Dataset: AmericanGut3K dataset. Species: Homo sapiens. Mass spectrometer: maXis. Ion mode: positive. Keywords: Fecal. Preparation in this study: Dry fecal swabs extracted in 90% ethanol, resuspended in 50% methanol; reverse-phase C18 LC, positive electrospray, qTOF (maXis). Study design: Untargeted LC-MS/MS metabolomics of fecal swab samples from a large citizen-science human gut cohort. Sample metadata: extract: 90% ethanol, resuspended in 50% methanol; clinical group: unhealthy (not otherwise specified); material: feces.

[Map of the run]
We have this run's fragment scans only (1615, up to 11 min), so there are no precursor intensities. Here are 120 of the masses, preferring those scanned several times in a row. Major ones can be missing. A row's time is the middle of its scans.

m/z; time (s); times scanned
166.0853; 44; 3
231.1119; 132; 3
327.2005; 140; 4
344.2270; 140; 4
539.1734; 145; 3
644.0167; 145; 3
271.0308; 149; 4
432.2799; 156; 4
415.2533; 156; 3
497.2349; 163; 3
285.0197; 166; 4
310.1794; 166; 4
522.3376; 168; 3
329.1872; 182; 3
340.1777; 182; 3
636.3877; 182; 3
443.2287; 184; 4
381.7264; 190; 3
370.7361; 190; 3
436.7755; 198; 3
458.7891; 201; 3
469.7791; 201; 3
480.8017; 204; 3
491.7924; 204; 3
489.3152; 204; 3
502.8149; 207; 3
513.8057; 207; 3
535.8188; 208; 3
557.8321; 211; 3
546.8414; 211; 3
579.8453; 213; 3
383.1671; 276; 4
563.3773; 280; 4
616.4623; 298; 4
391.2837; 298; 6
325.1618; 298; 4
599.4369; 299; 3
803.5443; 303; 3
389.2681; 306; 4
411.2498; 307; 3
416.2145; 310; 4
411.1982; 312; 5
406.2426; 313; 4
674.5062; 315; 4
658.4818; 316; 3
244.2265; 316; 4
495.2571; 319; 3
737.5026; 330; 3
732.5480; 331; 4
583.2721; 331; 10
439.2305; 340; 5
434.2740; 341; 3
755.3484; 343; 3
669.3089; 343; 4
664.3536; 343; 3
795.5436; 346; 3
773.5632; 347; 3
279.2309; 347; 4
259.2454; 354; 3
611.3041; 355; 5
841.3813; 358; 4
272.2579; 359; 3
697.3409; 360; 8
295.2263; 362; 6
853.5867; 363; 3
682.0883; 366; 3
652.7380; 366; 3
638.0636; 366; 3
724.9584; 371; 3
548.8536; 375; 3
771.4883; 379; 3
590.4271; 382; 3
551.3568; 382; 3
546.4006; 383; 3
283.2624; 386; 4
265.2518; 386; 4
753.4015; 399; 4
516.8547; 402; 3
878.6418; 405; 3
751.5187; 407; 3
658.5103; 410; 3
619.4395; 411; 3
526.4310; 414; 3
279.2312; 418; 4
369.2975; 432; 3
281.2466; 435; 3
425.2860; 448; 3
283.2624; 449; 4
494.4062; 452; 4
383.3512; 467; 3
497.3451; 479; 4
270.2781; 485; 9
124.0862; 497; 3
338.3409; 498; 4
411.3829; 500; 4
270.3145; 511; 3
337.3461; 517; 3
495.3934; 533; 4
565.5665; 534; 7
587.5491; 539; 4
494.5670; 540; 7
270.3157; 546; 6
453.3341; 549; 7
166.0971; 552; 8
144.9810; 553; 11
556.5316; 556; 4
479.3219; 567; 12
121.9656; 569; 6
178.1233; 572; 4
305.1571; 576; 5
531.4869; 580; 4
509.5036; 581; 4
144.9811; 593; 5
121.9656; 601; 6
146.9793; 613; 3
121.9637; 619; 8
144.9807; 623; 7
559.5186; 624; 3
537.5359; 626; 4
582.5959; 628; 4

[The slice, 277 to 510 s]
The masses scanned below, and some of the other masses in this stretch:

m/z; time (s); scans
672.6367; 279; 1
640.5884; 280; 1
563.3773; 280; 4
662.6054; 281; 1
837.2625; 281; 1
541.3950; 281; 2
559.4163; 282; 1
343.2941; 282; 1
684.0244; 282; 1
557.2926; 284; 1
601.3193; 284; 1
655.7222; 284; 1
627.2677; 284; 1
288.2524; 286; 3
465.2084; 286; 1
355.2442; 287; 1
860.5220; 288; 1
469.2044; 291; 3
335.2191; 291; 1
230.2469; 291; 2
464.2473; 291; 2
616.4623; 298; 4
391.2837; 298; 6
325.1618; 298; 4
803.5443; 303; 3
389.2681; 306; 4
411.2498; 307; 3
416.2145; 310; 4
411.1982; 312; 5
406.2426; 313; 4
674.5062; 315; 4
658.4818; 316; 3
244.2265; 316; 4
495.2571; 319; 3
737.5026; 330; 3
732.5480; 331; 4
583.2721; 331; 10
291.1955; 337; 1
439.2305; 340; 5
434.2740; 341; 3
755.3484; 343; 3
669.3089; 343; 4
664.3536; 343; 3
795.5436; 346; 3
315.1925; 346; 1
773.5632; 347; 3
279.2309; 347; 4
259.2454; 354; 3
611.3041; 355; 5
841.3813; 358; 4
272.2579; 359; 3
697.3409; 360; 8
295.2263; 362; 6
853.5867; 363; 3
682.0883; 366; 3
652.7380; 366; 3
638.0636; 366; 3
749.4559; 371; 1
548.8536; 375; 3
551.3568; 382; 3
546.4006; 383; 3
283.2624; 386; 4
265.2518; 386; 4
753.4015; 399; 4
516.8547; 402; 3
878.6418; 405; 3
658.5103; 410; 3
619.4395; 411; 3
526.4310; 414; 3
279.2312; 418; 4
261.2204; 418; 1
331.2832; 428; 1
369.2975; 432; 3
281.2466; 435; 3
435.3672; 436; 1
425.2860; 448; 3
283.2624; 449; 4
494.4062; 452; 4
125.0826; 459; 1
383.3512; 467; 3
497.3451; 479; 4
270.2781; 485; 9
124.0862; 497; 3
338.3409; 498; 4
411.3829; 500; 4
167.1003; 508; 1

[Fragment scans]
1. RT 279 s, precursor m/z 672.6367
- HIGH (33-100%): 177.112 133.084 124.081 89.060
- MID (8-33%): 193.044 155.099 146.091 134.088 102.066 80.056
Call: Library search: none. No formula scored well. Low-mass fragments fit 89.060 C4H9O2+. Commonly read as 89.060 (polyethylene glycol unit), though other structures fit.

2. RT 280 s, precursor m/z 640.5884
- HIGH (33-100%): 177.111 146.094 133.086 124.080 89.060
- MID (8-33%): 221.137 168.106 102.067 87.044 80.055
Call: Tentative composition C39H78NO5+.
Peaks: 87.044 C4H7O2+

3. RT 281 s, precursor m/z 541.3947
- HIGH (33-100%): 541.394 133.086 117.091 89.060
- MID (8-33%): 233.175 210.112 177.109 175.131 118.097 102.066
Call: Tentative composition C27H57O10+.
Chance of each structure for C27H56O10 [M+H]+: PPG (9), CC(O)COC(C)COC(C)COC(C)COC(C)COC(C)COC(C)COC(C)COC(C)CO, p=0.21; CCCCCCCCCOCCOCCOCCOCCOCCOCCOCCOCCOCCO, p=0.08; CCCCCCCCCC(O)COCCOCCOCCOCCOCCOCCOCCOCCO, p=0.05; not listed, p=0.66
Peaks: 541.394 C27H57O10+ precursor; 233.175 C12H25O4+; 117.091 C6H13O2+; 89.060 C4H9O2+

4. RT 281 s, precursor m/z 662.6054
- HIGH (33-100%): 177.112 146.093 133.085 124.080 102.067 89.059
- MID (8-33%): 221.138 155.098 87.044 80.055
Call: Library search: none. No formula scored well. Low-mass fragments fit 89.059 C4H9O2+, 87.044 C4H7O2+. Commonly read as 89.059 (polyethylene glycol unit), though other structures fit.

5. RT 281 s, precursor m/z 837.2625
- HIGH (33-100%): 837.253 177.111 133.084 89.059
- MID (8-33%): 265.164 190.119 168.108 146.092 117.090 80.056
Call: Tentative composition C40H46NaO18+. This ion alone may not settle the call.

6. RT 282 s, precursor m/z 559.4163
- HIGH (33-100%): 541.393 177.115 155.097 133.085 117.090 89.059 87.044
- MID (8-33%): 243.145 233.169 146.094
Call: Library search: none. No formula scored well. Low-mass fragments fit 89.059 C4H9O2+, 87.044 C4H7O2+. Commonly read as 89.059 (polyethylene glycol unit), though other structures fit.

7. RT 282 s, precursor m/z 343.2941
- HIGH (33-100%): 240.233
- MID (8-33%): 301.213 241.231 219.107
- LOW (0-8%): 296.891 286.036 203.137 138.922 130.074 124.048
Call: Composition C19H39N2O3+; not identified further. A better scan would help confirm this.
Peaks: 240.233 C15H30NO+ (loss of C4H9NO2)

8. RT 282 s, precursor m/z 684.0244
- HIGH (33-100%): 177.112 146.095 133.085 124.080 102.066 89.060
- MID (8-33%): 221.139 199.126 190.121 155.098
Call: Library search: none. No formula scored well. Low-mass fragments fit 89.060 C4H9O2+. Commonly read as 89.060 (polyethylene glycol unit), though other structures fit.

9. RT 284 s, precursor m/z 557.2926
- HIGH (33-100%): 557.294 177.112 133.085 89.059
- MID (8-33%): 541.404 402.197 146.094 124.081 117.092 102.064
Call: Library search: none. No formula scored well. Low-mass fragments fit 89.059 C4H9O2+. Commonly read as 89.059 (polyethylene glycol unit), though other structures fit.

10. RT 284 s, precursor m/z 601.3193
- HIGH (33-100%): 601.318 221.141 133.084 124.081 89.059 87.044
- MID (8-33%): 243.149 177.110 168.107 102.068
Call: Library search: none. No formula scored well. Low-mass fragments fit 89.059 C4H9O2+, 87.044 C4H7O2+. Commonly read as 89.059 (polyethylene glycol unit), though other structures fit.

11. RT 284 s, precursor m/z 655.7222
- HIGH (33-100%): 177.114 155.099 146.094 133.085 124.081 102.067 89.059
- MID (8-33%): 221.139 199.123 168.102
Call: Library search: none. No formula scored well. Low-mass fragments fit 89.059 C4H9O2+. Commonly read as 89.059 (polyethylene glycol unit), though other structures fit.

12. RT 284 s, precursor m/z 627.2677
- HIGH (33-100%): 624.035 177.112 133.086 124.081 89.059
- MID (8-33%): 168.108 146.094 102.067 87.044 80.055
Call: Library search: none. No formula scored well. Low-mass fragments fit 89.059 C4H9O2+, 87.044 C4H7O2+. Commonly read as 89.059 (polyethylene glycol unit), though other structures fit.

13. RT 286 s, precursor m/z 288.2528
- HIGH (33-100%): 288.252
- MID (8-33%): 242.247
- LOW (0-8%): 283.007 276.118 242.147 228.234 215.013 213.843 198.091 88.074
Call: C16H34NO3+; most likely C16H33NO3 as [M+H]+. No structure assigned.

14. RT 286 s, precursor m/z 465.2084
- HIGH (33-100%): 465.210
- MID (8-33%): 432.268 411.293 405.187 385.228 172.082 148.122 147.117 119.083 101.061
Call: Tentative composition C22H34NaO9+. A better scan would help confirm this.

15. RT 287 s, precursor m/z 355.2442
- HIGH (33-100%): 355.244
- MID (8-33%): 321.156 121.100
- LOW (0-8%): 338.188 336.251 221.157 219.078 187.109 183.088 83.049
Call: Tentative composition C18H36NaO5+. This ion alone may not settle the call.

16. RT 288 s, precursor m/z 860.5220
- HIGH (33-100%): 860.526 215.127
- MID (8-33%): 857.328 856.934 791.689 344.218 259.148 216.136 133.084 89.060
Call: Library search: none. No formula scored well. Low-mass fragments fit 89.060 C4H9O2+. Commonly read as 89.060 (polyethylene glycol unit), though other structures fit.

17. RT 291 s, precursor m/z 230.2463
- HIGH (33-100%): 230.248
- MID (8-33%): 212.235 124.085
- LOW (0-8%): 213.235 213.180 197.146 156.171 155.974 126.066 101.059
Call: Composition C14H32NO+; not identified further. A better scan would help confirm this.

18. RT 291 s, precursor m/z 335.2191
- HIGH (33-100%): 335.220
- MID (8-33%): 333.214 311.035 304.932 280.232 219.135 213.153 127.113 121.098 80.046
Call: Tentative composition C18H32NaO4+. A better scan would help confirm this.

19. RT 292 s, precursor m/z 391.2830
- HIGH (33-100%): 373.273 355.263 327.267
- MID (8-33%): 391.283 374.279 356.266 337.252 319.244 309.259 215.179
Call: [M+H]+ of C24H38O4; best candidate, uncertain: 12-Ketolithocholic acid, CC(CCC(=O)O)C1CCC2C3CCC4CC(O)CCC4(C)C3CC(=O)C12C. Class: Steroids and steroid derivatives.
Chance of each structure for C24H38O4 [M+H]+: 12-Ketolithocholic acid, CC(CCC(=O)O)C1CCC2C3CCC4CC(O)CCC4(C)C3CC(=O)C12C, p=0.57; CC(CCC(=O)O)C1CCC2C3CCC4CCCCC4(C)C3C(=O)C(O)C12C, p=0.07; 3beta-Hydroxy-11-oxo-5beta-cholan-24-oic Acid, CC(CCC(=O)O)C1CCC2C3CCC4CC(O)CCC4(C)C3C(=O)CC12C, p=0.04; 3a,7k-chenodeoxy-cholic-acid, CC(CCC(=O)O)C1CCC2C3C(=O)CC4CC(O)CCC4(C)C3CCC12C, p=0.04; 7beta-Hydroxy-12-oxo-5beta-cholan-24-oic Acid, CC(CCC(=O)O)C1CCC2C3C(O)CC4CCCCC4(C)C3CC(=O)C12C, p=0.04; not listed, p=0.24
Peaks: 391.283 C24H39O4+ precursor; 373.273 C24H37O3+ (loss of H2O); 355.263 C24H35O2+ (loss of 2 H2O); 337.252 C24H33O+ (loss of 3 H2O); 327.267 C23H35O+ (loss of CH2O2 + H2O); 215.179 C16H23+ (loss of C8H16O4)

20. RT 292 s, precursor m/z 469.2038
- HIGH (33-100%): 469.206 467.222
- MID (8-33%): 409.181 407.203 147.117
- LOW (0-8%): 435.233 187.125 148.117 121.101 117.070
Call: Tentative composition C21H34NaO10+.

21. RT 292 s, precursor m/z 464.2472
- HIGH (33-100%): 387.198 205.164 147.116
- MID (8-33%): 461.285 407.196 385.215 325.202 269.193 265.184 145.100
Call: Tentative composition C21H38NO10+. A better scan would help confirm this.

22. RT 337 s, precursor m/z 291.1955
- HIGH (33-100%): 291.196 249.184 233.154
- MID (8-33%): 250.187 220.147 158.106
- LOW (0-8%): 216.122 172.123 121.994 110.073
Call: Composition C18H27O3+; not identified further.
Peaks: 291.196 C18H27O3+ precursor; 249.184 C16H25O2+ (loss of C2H2O); 233.154 C15H21O2+ (loss of C3H6O); 220.147 C14H20O2+•

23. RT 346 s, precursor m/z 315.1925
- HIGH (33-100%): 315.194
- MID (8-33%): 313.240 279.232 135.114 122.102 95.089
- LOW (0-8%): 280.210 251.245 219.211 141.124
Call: Composition C18H28NaO3+; not identified further. This ion alone may not settle the call.

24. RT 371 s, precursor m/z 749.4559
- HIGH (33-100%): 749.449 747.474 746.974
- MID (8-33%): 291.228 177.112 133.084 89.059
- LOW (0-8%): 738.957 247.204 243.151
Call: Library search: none. No formula scored well. Low-mass fragments fit 89.059 C4H9O2+. Commonly read as 89.059 (polyethylene glycol unit), though other structures fit.

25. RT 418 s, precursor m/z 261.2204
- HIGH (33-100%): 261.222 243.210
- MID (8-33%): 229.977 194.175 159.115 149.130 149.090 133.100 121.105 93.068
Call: Composition C18H29O+; not identified further.
Peaks: 261.222 C18H29O+ precursor; 243.210 C18H27+ (loss of H2O)

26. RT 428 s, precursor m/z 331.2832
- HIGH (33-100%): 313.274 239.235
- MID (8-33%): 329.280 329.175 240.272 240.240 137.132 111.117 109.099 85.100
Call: C19H39O4+; most likely C19H38O4 as [M+H]+. No structure assigned.
Peaks: 313.274 C19H37O3+ (loss of H2O); 239.235 C16H31O+ (loss of C3H8O3); 137.132 C10H17+; 111.117 C8H15+; 85.100 C6H13+

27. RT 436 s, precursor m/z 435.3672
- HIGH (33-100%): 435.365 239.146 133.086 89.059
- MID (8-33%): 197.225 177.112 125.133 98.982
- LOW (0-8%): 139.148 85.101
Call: C24H51O6+; most likely C24H50O6 as [M+H]+. No structure assigned. Class: Organooxygen compounds.
Chance of each structure for C24H50O6 [M+H]+: CCCCCCCCCCCCCCOCCOCCOCCOCCOCCO, p=0.47; not listed, p=0.53
Peaks: 435.365 C24H51O6+ precursor; 197.225 C14H29+; 139.148 C10H19+; 125.133 C9H17+; 85.101 C6H13+

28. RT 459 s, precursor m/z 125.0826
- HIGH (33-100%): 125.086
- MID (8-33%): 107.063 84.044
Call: Tentative composition C5H9N4+. A better scan would help confirm this.

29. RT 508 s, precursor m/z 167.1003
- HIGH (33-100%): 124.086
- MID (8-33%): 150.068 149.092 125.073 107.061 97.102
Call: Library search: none. No formula scored well.

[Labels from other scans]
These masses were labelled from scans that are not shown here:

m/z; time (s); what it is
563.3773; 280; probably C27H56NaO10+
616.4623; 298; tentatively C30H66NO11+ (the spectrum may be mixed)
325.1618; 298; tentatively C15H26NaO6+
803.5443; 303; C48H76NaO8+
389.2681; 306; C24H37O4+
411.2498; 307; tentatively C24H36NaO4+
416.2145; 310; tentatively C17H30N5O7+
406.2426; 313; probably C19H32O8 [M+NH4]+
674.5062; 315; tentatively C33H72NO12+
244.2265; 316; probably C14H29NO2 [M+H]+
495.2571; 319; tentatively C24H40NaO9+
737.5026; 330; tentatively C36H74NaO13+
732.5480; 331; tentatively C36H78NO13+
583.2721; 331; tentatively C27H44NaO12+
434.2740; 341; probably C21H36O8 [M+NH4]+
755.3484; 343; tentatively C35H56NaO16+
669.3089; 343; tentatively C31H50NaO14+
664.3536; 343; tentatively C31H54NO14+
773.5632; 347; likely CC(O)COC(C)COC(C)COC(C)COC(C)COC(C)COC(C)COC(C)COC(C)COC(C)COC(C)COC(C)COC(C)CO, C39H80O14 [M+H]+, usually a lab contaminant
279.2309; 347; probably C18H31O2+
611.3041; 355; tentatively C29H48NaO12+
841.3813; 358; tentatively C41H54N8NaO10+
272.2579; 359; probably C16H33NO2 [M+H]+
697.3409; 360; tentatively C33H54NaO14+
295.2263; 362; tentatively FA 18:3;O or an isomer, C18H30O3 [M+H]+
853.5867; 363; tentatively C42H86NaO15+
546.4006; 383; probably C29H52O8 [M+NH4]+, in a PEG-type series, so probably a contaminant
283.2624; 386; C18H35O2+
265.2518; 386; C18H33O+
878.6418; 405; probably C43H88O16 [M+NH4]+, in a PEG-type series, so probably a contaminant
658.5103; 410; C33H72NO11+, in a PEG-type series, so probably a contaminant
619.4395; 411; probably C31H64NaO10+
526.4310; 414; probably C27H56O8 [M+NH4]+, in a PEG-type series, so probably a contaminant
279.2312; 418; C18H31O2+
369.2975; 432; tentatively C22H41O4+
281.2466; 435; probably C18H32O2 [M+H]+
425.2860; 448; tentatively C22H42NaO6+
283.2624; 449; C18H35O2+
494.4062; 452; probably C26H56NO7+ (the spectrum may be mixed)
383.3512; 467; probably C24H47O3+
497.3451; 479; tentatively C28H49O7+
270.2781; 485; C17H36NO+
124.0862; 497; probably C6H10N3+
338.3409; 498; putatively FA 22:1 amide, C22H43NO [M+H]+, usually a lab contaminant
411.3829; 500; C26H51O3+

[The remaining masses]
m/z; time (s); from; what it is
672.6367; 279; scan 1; not assigned
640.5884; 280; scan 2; tentatively C39H78NO5+
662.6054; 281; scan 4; not assigned
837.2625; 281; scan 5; tentatively C40H46NaO18+
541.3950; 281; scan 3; tentatively C27H57O10+
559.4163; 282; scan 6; not assigned
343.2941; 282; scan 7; probably C19H39N2O3+
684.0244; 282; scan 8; not assigned
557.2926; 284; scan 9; not assigned
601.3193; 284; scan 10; not assigned
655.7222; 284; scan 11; not assigned
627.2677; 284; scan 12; not assigned
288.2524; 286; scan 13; probably C16H33NO3 [M+H]+
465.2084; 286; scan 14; tentatively C22H34NaO9+
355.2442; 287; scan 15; tentatively C18H36NaO5+
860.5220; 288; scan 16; not assigned
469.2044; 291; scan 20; tentatively C21H34NaO10+
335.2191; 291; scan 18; tentatively C18H32NaO4+
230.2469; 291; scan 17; probably C14H32NO+
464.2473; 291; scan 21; tentatively C21H38NO10+
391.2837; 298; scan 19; tentatively 12-Ketolithocholic acid, C24H38O4 [M+H]+
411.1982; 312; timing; probably [M+Na]+ of the molecule that gives 406.2426 (C19H32O8)
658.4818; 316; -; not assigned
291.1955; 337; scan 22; C18H27O3+
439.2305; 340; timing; probably [M+Na]+ of the molecule that gives 434.2740 (C21H36O8)
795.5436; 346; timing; probably [M+Na]+ of the molecule that gives 773.5632 (C39H80O14), usually a lab contaminant
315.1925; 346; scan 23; probably C18H28NaO3+
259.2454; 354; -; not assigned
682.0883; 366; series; likely an ethoxylated polymer, one of a series with steps of C2H4O
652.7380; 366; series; likely an ethoxylated polymer, one of a series with steps of C2H4O
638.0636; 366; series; likely an ethoxylated polymer, one of a series with steps of C2H4O
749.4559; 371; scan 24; not assigned
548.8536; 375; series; likely an ethoxylated polymer, one of a series with steps of C2H4O
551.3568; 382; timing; probably [M+Na]+ of the molecule that gives 546.4006 (C29H52O8), in a PEG-type series, so probably a contaminant
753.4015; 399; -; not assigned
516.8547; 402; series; likely an ethoxylated polymer, one of a series with steps of C2H4O
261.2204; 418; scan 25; C18H29O+
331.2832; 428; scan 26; probably C19H38O4 [M+H]+
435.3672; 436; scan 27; probably C24H50O6 [M+H]+
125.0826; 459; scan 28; tentatively C5H9N4+
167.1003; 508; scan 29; not assigned

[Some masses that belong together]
- At 313 s, 2 masses probably come from one molecule, C19H32O8: 406.2426 [M+NH4]+ and 411.1982 [M+Na]+.
- At 341 s, 2 masses probably come from one molecule, C21H36O8: 434.2740 [M+NH4]+ and 439.2305 [M+Na]+.
- At 347 s, 2 masses probably come from one molecule, likely CC(O)COC(C)COC(C)COC(C)COC(C)COC(C)COC(C)COC(C)COC(C)COC(C)COC(C)COC(C)COC(C)CO (C39H80O14), usually a lab contaminant: 773.5632 [M+H]+ and 795.5436 [M+Na]+.
- At 383 s, 2 masses probably come from one molecule, C29H52O8, in a PEG-type series, so probably a contaminant: 546.4006 [M+NH4]+ and 551.3568 [M+Na]+.